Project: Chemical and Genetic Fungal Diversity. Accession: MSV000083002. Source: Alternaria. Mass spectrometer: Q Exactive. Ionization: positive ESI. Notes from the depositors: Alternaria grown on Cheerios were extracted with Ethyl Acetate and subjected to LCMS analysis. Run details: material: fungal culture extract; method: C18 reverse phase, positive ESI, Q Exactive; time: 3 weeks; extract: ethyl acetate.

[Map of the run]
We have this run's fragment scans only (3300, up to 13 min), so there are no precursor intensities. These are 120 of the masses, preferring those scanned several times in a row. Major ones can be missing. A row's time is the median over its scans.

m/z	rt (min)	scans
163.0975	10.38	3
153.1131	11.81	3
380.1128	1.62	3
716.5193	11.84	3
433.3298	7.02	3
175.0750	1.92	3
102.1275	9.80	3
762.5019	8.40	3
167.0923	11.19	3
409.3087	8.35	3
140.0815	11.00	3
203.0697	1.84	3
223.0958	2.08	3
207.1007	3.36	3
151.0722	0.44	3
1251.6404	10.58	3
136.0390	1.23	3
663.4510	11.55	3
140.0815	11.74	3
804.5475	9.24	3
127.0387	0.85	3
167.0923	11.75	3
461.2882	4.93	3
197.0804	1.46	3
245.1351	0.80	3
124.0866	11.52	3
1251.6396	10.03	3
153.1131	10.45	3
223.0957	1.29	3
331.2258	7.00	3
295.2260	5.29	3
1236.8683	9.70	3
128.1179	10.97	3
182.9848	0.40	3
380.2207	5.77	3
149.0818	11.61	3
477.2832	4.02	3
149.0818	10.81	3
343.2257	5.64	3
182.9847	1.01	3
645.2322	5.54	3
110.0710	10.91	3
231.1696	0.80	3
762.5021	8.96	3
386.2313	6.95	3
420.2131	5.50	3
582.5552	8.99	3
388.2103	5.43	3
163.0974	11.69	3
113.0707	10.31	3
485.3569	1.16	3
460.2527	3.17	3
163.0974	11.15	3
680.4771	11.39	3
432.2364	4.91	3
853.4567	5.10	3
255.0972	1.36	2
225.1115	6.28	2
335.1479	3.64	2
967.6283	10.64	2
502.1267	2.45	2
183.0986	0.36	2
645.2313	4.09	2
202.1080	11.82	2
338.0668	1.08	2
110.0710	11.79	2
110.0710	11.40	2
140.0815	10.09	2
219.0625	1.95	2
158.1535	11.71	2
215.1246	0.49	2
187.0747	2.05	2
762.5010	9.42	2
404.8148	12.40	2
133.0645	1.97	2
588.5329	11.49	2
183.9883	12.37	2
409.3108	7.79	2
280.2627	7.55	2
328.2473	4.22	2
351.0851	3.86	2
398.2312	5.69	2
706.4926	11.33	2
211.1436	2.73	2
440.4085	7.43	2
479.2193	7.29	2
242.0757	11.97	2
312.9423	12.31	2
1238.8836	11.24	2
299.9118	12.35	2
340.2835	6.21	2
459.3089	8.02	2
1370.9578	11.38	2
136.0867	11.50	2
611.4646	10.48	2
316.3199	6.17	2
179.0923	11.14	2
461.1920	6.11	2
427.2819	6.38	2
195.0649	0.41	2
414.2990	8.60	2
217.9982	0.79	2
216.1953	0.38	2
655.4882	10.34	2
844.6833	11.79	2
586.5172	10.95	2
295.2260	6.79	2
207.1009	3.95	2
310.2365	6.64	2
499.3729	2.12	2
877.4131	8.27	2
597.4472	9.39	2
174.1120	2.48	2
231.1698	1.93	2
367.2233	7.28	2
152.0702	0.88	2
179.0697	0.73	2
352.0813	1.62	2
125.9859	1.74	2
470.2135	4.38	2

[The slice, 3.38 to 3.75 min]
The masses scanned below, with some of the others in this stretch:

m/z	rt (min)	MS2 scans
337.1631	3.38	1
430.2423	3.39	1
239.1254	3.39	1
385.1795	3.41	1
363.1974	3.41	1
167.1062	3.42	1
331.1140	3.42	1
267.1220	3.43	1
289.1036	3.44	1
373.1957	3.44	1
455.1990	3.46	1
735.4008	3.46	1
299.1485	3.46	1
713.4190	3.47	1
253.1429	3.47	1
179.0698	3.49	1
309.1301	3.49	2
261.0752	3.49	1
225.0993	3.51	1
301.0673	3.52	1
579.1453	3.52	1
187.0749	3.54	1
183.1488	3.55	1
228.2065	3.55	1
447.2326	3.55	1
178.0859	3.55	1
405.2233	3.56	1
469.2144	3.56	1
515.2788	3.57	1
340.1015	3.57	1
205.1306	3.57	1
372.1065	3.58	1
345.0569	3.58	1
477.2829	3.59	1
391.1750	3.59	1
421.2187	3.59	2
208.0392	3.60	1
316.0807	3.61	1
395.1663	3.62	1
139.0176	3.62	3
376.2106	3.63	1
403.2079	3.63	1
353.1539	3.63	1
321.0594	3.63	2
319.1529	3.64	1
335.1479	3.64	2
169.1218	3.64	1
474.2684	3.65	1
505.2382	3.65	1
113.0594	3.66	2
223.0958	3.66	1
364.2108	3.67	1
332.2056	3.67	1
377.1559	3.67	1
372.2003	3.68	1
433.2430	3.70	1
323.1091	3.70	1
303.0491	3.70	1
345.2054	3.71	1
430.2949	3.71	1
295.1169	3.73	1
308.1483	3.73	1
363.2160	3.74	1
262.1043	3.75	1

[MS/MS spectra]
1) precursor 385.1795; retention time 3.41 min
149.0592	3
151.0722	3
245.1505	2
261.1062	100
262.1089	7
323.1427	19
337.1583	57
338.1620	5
Best ion formula, uncertain: C13H26N6NaO6+. Estimated probability 0.67.
Assigned peaks:
- 337.1583: C12H22N6NaO4+ (loss of CH4O2)
- 323.1427: C11H20N6NaO4+ (loss of C2H6O2)
- 261.1062: C8H15N5O5+•
Ranked candidates for C13H26N6O6 [M+Na]+:
- 32% COCN(COC)c1nc(N(CO)CO)nc(N(COC)COC)n1
- 12% COCN(CO)c1nc(N(CO)COC)nc(N(COC)COC)n1
- 56% none of these

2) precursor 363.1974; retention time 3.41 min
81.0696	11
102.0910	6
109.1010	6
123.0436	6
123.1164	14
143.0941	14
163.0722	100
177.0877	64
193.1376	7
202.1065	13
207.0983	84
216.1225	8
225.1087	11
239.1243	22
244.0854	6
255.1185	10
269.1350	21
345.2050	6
C13H27N6O6+; most likely C13H26N6O6 as [M+H]+. No structure assigned. Estimated probability 0.89.
Assigned peaks:
- 269.1350: C10H17N6O3+
- 216.1225: C10H18NO4+
- 202.1065: C9H16NO4+
- 177.0877: C7H9N6+
- 163.0722: C6H7N6+
- 123.1164: C9H15+
- 123.0436: C7H7O2+
- 109.1010: C8H13+
- 102.0910: C5H12NO+
- 81.0696: C6H9+
Ranked candidates for C13H26N6O6 [M+H]+:
- 46% COCN(CO)c1nc(N(CO)COC)nc(N(COC)COC)n1
- 23% COCN(COC)c1nc(N(CO)CO)nc(N(COC)COC)n1
- 31% none of these

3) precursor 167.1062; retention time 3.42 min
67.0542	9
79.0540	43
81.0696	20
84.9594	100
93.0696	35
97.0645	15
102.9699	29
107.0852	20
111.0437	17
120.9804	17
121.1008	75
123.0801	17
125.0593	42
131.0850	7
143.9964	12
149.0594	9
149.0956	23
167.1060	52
C10H15O2+; most likely C10H14O2 as [M+H]+. No structure assigned. Estimated probability 0.76.
Assigned peaks:
- 167.1060: precursor
- 149.0956: C10H13O+ (loss of H2O)
- 131.0850: C10H11+ (loss of 2 H2O)
- 125.0593: C7H9O2+ (loss of C3H6)
- 123.0801: C8H11O+ (loss of C2H4O)
- 111.0437: C6H7O2+ (loss of C4H8)
- 107.0852: C8H11+ (loss of C2H4O2)
- 97.0645: C6H9O+ (loss of C4H6O)
- 93.0696: C7H9+ (loss of C3H6O2)
- 81.0696: C6H9+ (loss of C4H6O2)
- 79.0540: C6H7+ (loss of C4H8O2)
- 67.0542: C5H7+
Ranked candidates for C10H14O2 [M+H]+:
- 20% Perillic acid, C=C(C)C1CC=C(C(=O)O)CC1
- 6% myrtenic acid, CC1(C)C2CC=C(C(=O)O)C1C2
- 74% none of these

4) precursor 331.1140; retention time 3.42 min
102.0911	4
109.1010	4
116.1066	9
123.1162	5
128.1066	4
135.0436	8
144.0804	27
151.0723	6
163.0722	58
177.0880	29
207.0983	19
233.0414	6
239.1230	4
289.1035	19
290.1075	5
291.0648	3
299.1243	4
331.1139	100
[M+Na]+ of C16H20O6; a weak lead is 11-Hydroxycurvularin, CC1CCCC(O)CC(=O)c2c(O)cc(O)cc2CC(=O)O1 or something close to it. A better scan would help confirm this. Estimated probability 0.56.
Assigned peaks:
- 331.1139: precursor
- 289.1035: C14H18NaO5+ (loss of C2H2O)
- 233.0414: C10H10NaO5+ (loss of C6H10O)
- 207.0983: C10H16NaO3+
- 177.0880: C9H14NaO2+
- 163.0722: C8H12NaO2+
- 151.0723: C7H12NaO2+
- 135.0436: C8H7O2+
- 123.1162: C9H15+
- 109.1010: C8H13+
Ranked candidates for C16H20O6 [M+Na]+:
- 35% 11-Hydroxycurvularin, CC1CCCC(O)CC(=O)c2c(O)cc(O)cc2CC(=O)O1
- 3% Sumalactone D, CC(O)C1CCCCC(=O)c2c(O)cc(O)cc2CC(=O)O1
- 62% none of these

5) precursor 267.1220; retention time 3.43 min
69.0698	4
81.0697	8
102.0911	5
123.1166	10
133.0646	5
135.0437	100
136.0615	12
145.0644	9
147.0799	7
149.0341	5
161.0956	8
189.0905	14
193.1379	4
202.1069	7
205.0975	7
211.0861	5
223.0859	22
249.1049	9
Small ions: 123.1166 C9H15+, 102.0911 C5H12NO+, 81.0697 C6H9+. Formula candidates: C14H19O5+, score 0.36.

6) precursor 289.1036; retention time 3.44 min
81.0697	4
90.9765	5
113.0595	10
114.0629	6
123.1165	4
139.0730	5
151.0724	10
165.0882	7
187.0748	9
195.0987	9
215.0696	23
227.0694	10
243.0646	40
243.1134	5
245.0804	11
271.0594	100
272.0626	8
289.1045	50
Best ion formula, uncertain: C14H18NaO5+. This ion alone may not settle the call.

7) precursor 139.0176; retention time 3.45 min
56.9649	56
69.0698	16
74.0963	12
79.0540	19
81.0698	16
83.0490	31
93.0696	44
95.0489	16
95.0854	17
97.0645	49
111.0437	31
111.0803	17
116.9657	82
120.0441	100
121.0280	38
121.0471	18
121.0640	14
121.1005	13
No confident match or formula.

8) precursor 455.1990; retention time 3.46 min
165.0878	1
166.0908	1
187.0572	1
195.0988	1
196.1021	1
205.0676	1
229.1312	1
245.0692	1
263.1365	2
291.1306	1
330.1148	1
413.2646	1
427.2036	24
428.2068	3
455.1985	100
Best ion formula, uncertain: C19H32N2NaO9+. Estimated probability 0.51.
Assigned peaks:
- 455.1985: precursor
- 427.2036: C18H32N2NaO8+ (loss of CO)
- 291.1306: C13H20N2NaO4+
- 263.1365: C12H20N2NaO3+
- 195.0988: C9H16NaO3+
- 187.0572: C6H12NaO5+

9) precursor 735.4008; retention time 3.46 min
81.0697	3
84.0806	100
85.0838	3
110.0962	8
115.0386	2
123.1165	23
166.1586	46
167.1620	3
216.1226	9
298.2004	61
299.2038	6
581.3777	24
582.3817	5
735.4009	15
Small ions: 166.1586 C11H20N+, 123.1165 C9H15+, 110.0962 C7H12N+, 84.0806 C5H10N+. Commonly read as 84.0806 (lysine or pipecolate immonium), though other structures fit.

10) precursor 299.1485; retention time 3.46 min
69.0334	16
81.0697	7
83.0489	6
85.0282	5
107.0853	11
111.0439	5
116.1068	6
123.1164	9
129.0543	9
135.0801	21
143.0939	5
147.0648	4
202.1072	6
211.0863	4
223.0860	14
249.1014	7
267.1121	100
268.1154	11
Best ion formula, uncertain: C15H23O6+. A better scan would help confirm this. Much of the strong signal is not assigned to this ion.

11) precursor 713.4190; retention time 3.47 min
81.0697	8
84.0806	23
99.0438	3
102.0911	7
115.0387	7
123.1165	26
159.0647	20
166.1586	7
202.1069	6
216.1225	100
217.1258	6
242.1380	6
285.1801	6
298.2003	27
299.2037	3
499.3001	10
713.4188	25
Best ion formula, uncertain: C36H61N2O12+. Estimated probability 0.67.
Assigned peaks:
- 713.4188: precursor
- 499.3001: C25H43N2O8+
- 298.2003: C16H28NO4+
- 285.1801: C14H25N2O4+
- 242.1380: C12H20NO4+
- 216.1225: C10H18NO4+
- 202.1069: C9H16NO4+
- 166.1586: C11H20N+
- 159.0647: C7H11O4+
- 123.1165: C9H15+
- 115.0387: C5H7O3+
- 102.0911: C5H12NO+
- 84.0806: C5H10N+
- 81.0697: C6H9+

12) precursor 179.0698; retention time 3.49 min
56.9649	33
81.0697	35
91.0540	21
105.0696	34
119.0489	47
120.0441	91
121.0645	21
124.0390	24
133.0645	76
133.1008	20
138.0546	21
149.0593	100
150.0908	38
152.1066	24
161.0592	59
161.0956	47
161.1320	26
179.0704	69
C10H11O3+; most likely C10H10O3 as [M+H]+. No structure assigned. Estimated probability 0.85.
Assigned peaks:
- 179.0704: precursor
- 161.0592: C10H9O2+ (loss of H2O)
- 149.0593: C9H9O2+ (loss of CH2O)
- 133.0645: C9H9O+ (loss of CH2O2)
- 121.0645: C8H9O+ (loss of C2H2O2)
- 119.0489: C8H7O+ (loss of C2H4O2)
- 105.0696: C8H9+ (loss of C2H2O3)
- 91.0540: C7H7+ (loss of C3H4O3)
- 81.0697: C6H9+ (loss of C4H2O3)

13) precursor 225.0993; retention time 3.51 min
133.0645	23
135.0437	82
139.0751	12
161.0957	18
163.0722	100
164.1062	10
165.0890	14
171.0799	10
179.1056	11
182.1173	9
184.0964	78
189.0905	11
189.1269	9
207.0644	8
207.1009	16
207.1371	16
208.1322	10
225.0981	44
Ion formula C12H14N2NaO+; adduct and structure open. This ion alone may not settle the call. Much of the strong signal is not assigned to this ion.

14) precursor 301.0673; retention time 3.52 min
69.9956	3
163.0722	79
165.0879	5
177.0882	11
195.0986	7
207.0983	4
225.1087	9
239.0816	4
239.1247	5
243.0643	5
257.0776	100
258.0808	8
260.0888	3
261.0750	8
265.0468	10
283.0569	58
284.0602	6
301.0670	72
C14H14NaO6+; most likely C14H14O6 as [M+Na]+. No structure assigned. Estimated probability 0.85.
Assigned peaks:
- 301.0670: precursor
- 283.0569: C14H12NaO5+ (loss of H2O)
- 261.0750: C14H13O5+ (loss of HNaO)
- 257.0776: C13H14NaO4+ (loss of CO2)
- 243.0643: C14H11O4+

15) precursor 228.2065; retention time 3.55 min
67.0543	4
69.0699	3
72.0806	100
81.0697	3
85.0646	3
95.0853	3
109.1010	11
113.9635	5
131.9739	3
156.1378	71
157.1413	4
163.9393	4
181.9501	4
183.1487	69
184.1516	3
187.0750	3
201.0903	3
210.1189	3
Ion formula C12H26N3O+; adduct and structure open. A better scan would help confirm this. Estimated probability 0.94.
Assigned peaks:
- 183.1487: C10H19N2O+ (loss of C2H7N)
- 156.1378: C9H18NO+ (loss of C3H8N2)
- 109.1010: C8H13+
- 72.0806: C4H10N+
- 67.0543: C5H7+

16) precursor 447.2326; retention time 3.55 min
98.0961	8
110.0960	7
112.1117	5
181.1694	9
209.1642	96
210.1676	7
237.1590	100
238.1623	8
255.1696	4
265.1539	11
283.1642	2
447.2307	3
Formula candidates: C20H35N2O9+, score 0.61. If C20H35N2O9+: peaks explained: 265.1539 C14H21N2O3+, 255.1696 C13H23N2O3+, 237.1590 C13H21N2O2+, 209.1642 C12H21N2O+, 181.1694 C11H21N2+, 112.1117 C7H14N+, 110.0960 C7H12N+, 98.0961 C6H12N+.

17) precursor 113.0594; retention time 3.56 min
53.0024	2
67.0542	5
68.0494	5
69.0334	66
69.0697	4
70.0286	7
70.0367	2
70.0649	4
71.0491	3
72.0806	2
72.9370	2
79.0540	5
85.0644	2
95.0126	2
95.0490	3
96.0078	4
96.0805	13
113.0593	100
[M+H-H2O]+ of C6H10O3; best candidate, uncertain: (Hydroxyethyl)methacrylate, C=C(C)C(=O)OCCO. Estimated probability 0.67.
Assigned peaks:
- 113.0593: precursor
- 95.0490: C6H7O+ (loss of H2O)
- 71.0491: C4H7O+ (loss of C2H2O)
- 69.0697: C5H9+ (loss of CO2)
- 69.0334: C4H5O+ (loss of C2H4O)
- 67.0542: C5H7+ (loss of CH2O2)
Ranked candidates for C6H10O3 [M+H-H2O]+:
- 67% (Hydroxyethyl)methacrylate, C=C(C)C(=O)OCCO
- 33% none of these

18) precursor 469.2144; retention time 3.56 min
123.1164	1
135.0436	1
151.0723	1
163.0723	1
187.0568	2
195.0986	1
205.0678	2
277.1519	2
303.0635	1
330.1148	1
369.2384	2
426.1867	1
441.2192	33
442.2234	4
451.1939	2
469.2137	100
Best ion formula, uncertain: C20H34N2NaO9+. Estimated probability 0.57.
Assigned peaks:
- 469.2137: precursor
- 441.2192: C19H34N2NaO8+ (loss of CO)
- 277.1519: C13H22N2NaO3+
- 205.0678: C6H14NaO6+
- 187.0568: C6H12NaO5+
- 151.0723: C7H12NaO2+

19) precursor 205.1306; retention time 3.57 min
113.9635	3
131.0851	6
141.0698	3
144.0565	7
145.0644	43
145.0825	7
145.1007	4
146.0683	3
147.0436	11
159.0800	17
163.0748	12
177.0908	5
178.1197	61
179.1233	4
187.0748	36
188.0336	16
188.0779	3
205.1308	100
Best ion formula, uncertain: C10H18N2NaO+. A better scan would help confirm this.

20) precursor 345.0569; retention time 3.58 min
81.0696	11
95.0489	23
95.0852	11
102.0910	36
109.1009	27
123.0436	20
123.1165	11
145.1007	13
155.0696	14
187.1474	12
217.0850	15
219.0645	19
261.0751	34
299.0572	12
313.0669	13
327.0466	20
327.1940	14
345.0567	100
C15H14NaO8+; most likely C15H14O8 as [M+Na]+. No structure assigned. Estimated probability 0.76.
Assigned peaks:
- 345.0567: precursor
- 327.0466: C15H12NaO7+ (loss of H2O)
- 261.0751: C14H13O5+ (loss of CHNaO3)
- 219.0645: C12H11O4+
- 217.0850: C13H13O3+
- 155.0696: C8H11O3+
- 145.1007: C11H13+
- 123.0436: C7H7O2+
- 95.0852: C7H11+
- 95.0489: C6H7O+
- 81.0696: C6H9+

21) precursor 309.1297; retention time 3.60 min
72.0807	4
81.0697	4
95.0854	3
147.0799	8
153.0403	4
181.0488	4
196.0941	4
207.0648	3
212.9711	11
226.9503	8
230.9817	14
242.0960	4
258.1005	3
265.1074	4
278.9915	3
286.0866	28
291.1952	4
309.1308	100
Best ion formula, uncertain: C14H22NaO6+. The call may need more than this one scan.

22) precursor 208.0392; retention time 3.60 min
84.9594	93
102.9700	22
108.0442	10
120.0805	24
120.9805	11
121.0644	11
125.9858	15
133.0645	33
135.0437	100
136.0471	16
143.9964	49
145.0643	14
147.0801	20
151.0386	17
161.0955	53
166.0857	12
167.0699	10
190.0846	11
Reads as calcium adduct ion (CaC7H10N3O2+). Estimated probability 0.61.

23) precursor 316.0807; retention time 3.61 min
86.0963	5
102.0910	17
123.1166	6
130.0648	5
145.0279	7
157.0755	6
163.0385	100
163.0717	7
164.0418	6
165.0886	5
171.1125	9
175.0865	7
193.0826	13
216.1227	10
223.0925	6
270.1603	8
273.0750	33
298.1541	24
Best ion formula, uncertain: C16H14NO6+. Estimated probability 0.86.
Assigned peaks:
- 273.0750: C15H13O5+ (loss of HNCO)
- 163.0385: C9H7O3+
- 145.0279: C9H5O2+
- 130.0648: C9H8N+

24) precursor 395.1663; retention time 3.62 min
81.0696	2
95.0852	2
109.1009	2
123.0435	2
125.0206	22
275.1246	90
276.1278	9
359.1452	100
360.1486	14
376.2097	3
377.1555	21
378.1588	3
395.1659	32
C18H28NaO8+; most likely C18H28O8 as [M+Na]+. No structure assigned. Estimated probability 0.82.
Assigned peaks:
- 395.1659: precursor
- 377.1555: C18H26NaO7+ (loss of H2O)
- 275.1246: C14H20NaO4+
- 125.0206: C4H6NaO3+

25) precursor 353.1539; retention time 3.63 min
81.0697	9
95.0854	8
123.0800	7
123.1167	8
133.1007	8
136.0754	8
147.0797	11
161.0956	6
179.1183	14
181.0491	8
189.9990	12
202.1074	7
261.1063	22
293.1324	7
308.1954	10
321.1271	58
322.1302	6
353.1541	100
Best ion formula, uncertain: C12H22N6NaO5+. This ion alone may not settle the call. Estimated probability 0.71.
Assigned peaks:
- 353.1541: precursor
- 321.1271: C11H18N6NaO4+ (loss of CH4O)
- 293.1324: C10H18N6NaO3+ (loss of C2H4O2)
- 261.1063: C9H14N6NaO2+ (loss of C3H8O3)
- 179.1183: C10H15N2O+
- 136.0754: C8H10NO+
- 123.0800: C8H11O+
- 95.0854: C7H11+
- 81.0697: C6H9+

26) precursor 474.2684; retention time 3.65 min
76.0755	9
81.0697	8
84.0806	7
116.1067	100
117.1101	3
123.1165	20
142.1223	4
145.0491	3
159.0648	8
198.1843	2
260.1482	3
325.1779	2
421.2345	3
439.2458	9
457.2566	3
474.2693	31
Best ion formula, uncertain: C23H40NO9+. Estimated probability 0.51.
Assigned peaks:
- 474.2693: precursor
- 159.0648: C7H11O4+
- 123.1165: C9H15+
- 116.1067: C6H14NO+
- 84.0806: C5H10N+
- 81.0697: C6H9+
- 76.0755: C3H10NO+

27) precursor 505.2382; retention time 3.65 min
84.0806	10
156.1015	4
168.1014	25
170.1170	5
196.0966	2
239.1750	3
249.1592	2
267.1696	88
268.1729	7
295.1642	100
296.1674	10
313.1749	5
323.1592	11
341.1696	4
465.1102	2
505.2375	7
Formula candidates: C23H41N2O6S2+, score 0.70. The first would be C23H40N2O6S2 as [M+H]+. If C23H41N2O6S2+: assigned product ions: 295.1642 C15H23N2O4+, 267.1696 C14H23N2O3+, 170.1170 C9H16NO2+, 168.1014 C9H14NO2+, 156.1015 C8H14NO2+, 84.0806 C5H10N+.

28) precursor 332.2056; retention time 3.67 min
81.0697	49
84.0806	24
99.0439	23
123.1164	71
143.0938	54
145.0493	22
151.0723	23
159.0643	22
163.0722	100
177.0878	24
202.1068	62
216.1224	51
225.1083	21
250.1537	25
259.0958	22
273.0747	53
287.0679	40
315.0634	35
Best ion formula, uncertain: C16H30NO6+. A better scan would help confirm this. Estimated probability 0.82.
Assigned peaks:
- 216.1224: C10H18NO4+
- 202.1068: C9H16NO4+
- 159.0643: C7H11O4+
- 145.0493: C6H9O4+
- 123.1164: C9H15+
- 99.0439: C5H7O2+
- 81.0697: C6H9+

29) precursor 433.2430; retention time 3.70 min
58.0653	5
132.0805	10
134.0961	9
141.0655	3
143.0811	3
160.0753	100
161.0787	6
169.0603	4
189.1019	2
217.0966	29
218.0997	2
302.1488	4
Best ion formula, uncertain: C22H33N4O5+. Estimated probability 0.67.
Assigned peaks:
- 217.0966: C12H13N2O2+
- 160.0753: C10H10NO+
- 134.0961: C9H12N+
- 132.0805: C9H10N+
- 58.0653: C3H8N+
Ranked candidates for C22H32N4O5 [M+H]+:
- 22% CC(C)CC1NC(=O)C(C)N(C)C(=O)CNC(=O)C(C(O)c2ccccc2)N(C)C1=O
- 78% none of these

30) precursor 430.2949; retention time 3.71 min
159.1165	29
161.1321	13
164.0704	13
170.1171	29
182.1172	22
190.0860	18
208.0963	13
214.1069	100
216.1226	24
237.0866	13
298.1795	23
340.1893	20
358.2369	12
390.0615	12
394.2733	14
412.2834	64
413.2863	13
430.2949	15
[M+H]+ of C26H39NO4; a weak lead is CCC(C)c1c(O)c(C(=O)C2C3C(C)CC(C)CC3C=CC2C2(C)OC2C)c(O)n1C or something close to it. Estimated probability 0.64.
Assigned peaks:
- 430.2949: precursor
- 412.2834: C26H38NO3+ (loss of H2O)
- 394.2733: C26H36NO2+ (loss of 2 H2O)
- 358.2369: C22H32NO3+ (loss of C4H8O)
- 298.1795: C19H24NO2+
- 216.1226: C10H18NO4+
- 214.1069: C10H16NO4+
- 208.0963: C11H14NO3+
- 190.0860: C11H12NO2+
- 182.1172: C10H16NO2+
- 170.1171: C9H16NO2+
- 164.0704: C9H10NO2+
- 161.1321: C12H17+
- 159.1165: C12H15+
Ranked candidates for C26H39NO4 [M+H]+:
- 21% CCC(C)c1c(O)c(C(=O)C2C3C(C)CC(C)CC3C=CC2C2(C)OC2C)c(O)n1C
- 6% C=C(C(C)O)C1C=CC2CC(C)CC(C)C2C1C(O)=C1C(=O)C(C(C)CC)N(C)C1=O
- 3% CC1=CC2CC(C)CC(C)C2C(C(=O)C2=C(O)C(C(C)C)N(C)C2=O)C1C1(C)OC1C
- 70% none of these

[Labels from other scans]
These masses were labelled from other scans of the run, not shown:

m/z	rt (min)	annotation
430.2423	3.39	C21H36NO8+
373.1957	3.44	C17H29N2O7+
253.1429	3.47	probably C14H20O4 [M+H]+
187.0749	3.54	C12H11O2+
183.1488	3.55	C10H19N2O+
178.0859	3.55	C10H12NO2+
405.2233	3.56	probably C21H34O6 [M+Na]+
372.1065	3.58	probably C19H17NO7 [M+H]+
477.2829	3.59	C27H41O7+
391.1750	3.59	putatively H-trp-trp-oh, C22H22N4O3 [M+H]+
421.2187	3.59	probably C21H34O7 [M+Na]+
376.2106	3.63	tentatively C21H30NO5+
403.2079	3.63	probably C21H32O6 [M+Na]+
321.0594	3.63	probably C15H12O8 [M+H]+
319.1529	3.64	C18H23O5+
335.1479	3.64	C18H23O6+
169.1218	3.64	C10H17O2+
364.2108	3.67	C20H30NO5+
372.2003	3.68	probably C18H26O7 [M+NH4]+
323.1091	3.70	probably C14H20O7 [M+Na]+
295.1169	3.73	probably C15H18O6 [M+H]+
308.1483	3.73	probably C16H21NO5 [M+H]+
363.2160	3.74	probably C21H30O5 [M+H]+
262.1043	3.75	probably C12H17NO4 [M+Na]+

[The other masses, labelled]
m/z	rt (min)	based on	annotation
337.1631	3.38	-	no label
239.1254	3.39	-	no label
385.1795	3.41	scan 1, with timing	probably [M+Na]+ of the molecule that gives 363.1974 (C13H26N6O6)
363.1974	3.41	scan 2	probably C13H26N6O6 [M+H]+
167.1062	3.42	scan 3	probably C10H14O2 [M+H]+
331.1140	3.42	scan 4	tentatively 11-Hydroxycurvularin or an isomer, C16H20O6 [M+Na]+
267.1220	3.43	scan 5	no label
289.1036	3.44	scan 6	tentatively C14H18NaO5+
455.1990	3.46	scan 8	tentatively C19H32N2NaO9+
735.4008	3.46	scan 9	no label
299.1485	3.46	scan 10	tentatively C15H23O6+ (the spectrum may be mixed)
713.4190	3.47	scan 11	tentatively C36H61N2O12+
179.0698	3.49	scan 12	probably C10H10O3 [M+H]+
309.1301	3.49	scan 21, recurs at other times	tentatively C14H22NaO6+ (perhaps background, or a peak's tail)
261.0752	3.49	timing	probably [M+H-H2O]+ of the molecule that gives 301.0673 (C14H14O6)
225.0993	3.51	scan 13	probably C12H14N2NaO+ (the spectrum may be mixed)
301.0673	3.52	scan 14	probably C14H14O6 [M+Na]+
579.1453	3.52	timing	probably [2M+Na]+ of the molecule that gives 301.0673 (C14H14O6)
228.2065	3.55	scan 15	probably C12H26N3O+
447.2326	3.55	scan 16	no label
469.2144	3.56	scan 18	tentatively C20H34N2NaO9+
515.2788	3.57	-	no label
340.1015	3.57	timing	probably [M+NH4]+ of the molecule that gives 345.0569 (C15H14O8)
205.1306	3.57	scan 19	tentatively C10H18N2NaO+
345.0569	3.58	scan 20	probably C15H14O8 [M+Na]+
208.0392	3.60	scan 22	probably a calcium adduct ion
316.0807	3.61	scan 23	tentatively C16H14NO6+
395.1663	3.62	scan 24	probably C18H28O8 [M+Na]+
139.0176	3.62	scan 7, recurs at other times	no label (perhaps background, or a peak's tail)
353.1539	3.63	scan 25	tentatively C12H22N6NaO5+
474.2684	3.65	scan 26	tentatively C23H40NO9+
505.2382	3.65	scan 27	no label
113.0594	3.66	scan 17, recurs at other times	tentatively (Hydroxyethyl)methacrylate, C6H10O3 [M+H-H2O]+, usually a lab contaminant (perhaps background, or a peak's tail)
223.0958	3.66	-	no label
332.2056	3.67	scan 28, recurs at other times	tentatively C16H30NO6+ (perhaps background, or a peak's tail)
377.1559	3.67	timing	probably [M+Na]+ of the molecule that gives 372.2003 (C18H26O7)
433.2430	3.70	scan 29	tentatively C22H33N4O5+
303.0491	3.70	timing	probably [M+H-H2O]+ of the molecule that gives 321.0594 (C15H12O8)
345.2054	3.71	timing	probably [M+H-H2O]+ of the molecule that gives 363.2160 (C21H30O5)
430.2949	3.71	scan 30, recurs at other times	tentatively CCC(C)c1c(O)c(C(=O)C2C3C(C)CC(C)CC3C=CC2C2(C)OC2C)c(O)n1C or an isomer, C26H39NO4 [M+H]+ (perhaps background, or a peak's tail)

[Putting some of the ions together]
- At 3.41 min, 2 masses probably come from one molecule, C13H26N6O6: 363.1974 [M+H]+ and 385.1795 [M+Na]+.
- At 3.52 min, 3 masses probably come from one molecule, C14H14O6: 301.0673 [M+Na]+, 261.0752 [M+H-H2O]+ and 579.1453 [2M+Na]+.
- At 3.58 min, 2 masses probably come from one molecule, C15H14O8: 345.0569 [M+Na]+ and 340.1015 [M+NH4]+.
- At 3.63 min, 2 masses probably come from one molecule, C15H12O8: 321.0594 [M+H]+ and 303.0491 [M+H-H2O]+.
- At 3.68 min, 2 masses probably come from one molecule, C18H26O7: 372.2003 [M+NH4]+ and 377.1559 [M+Na]+.
- At 3.74 min, 2 masses probably come from one molecule, C21H30O5: 363.2160 [M+H]+ and 345.2054 [M+H-H2O]+.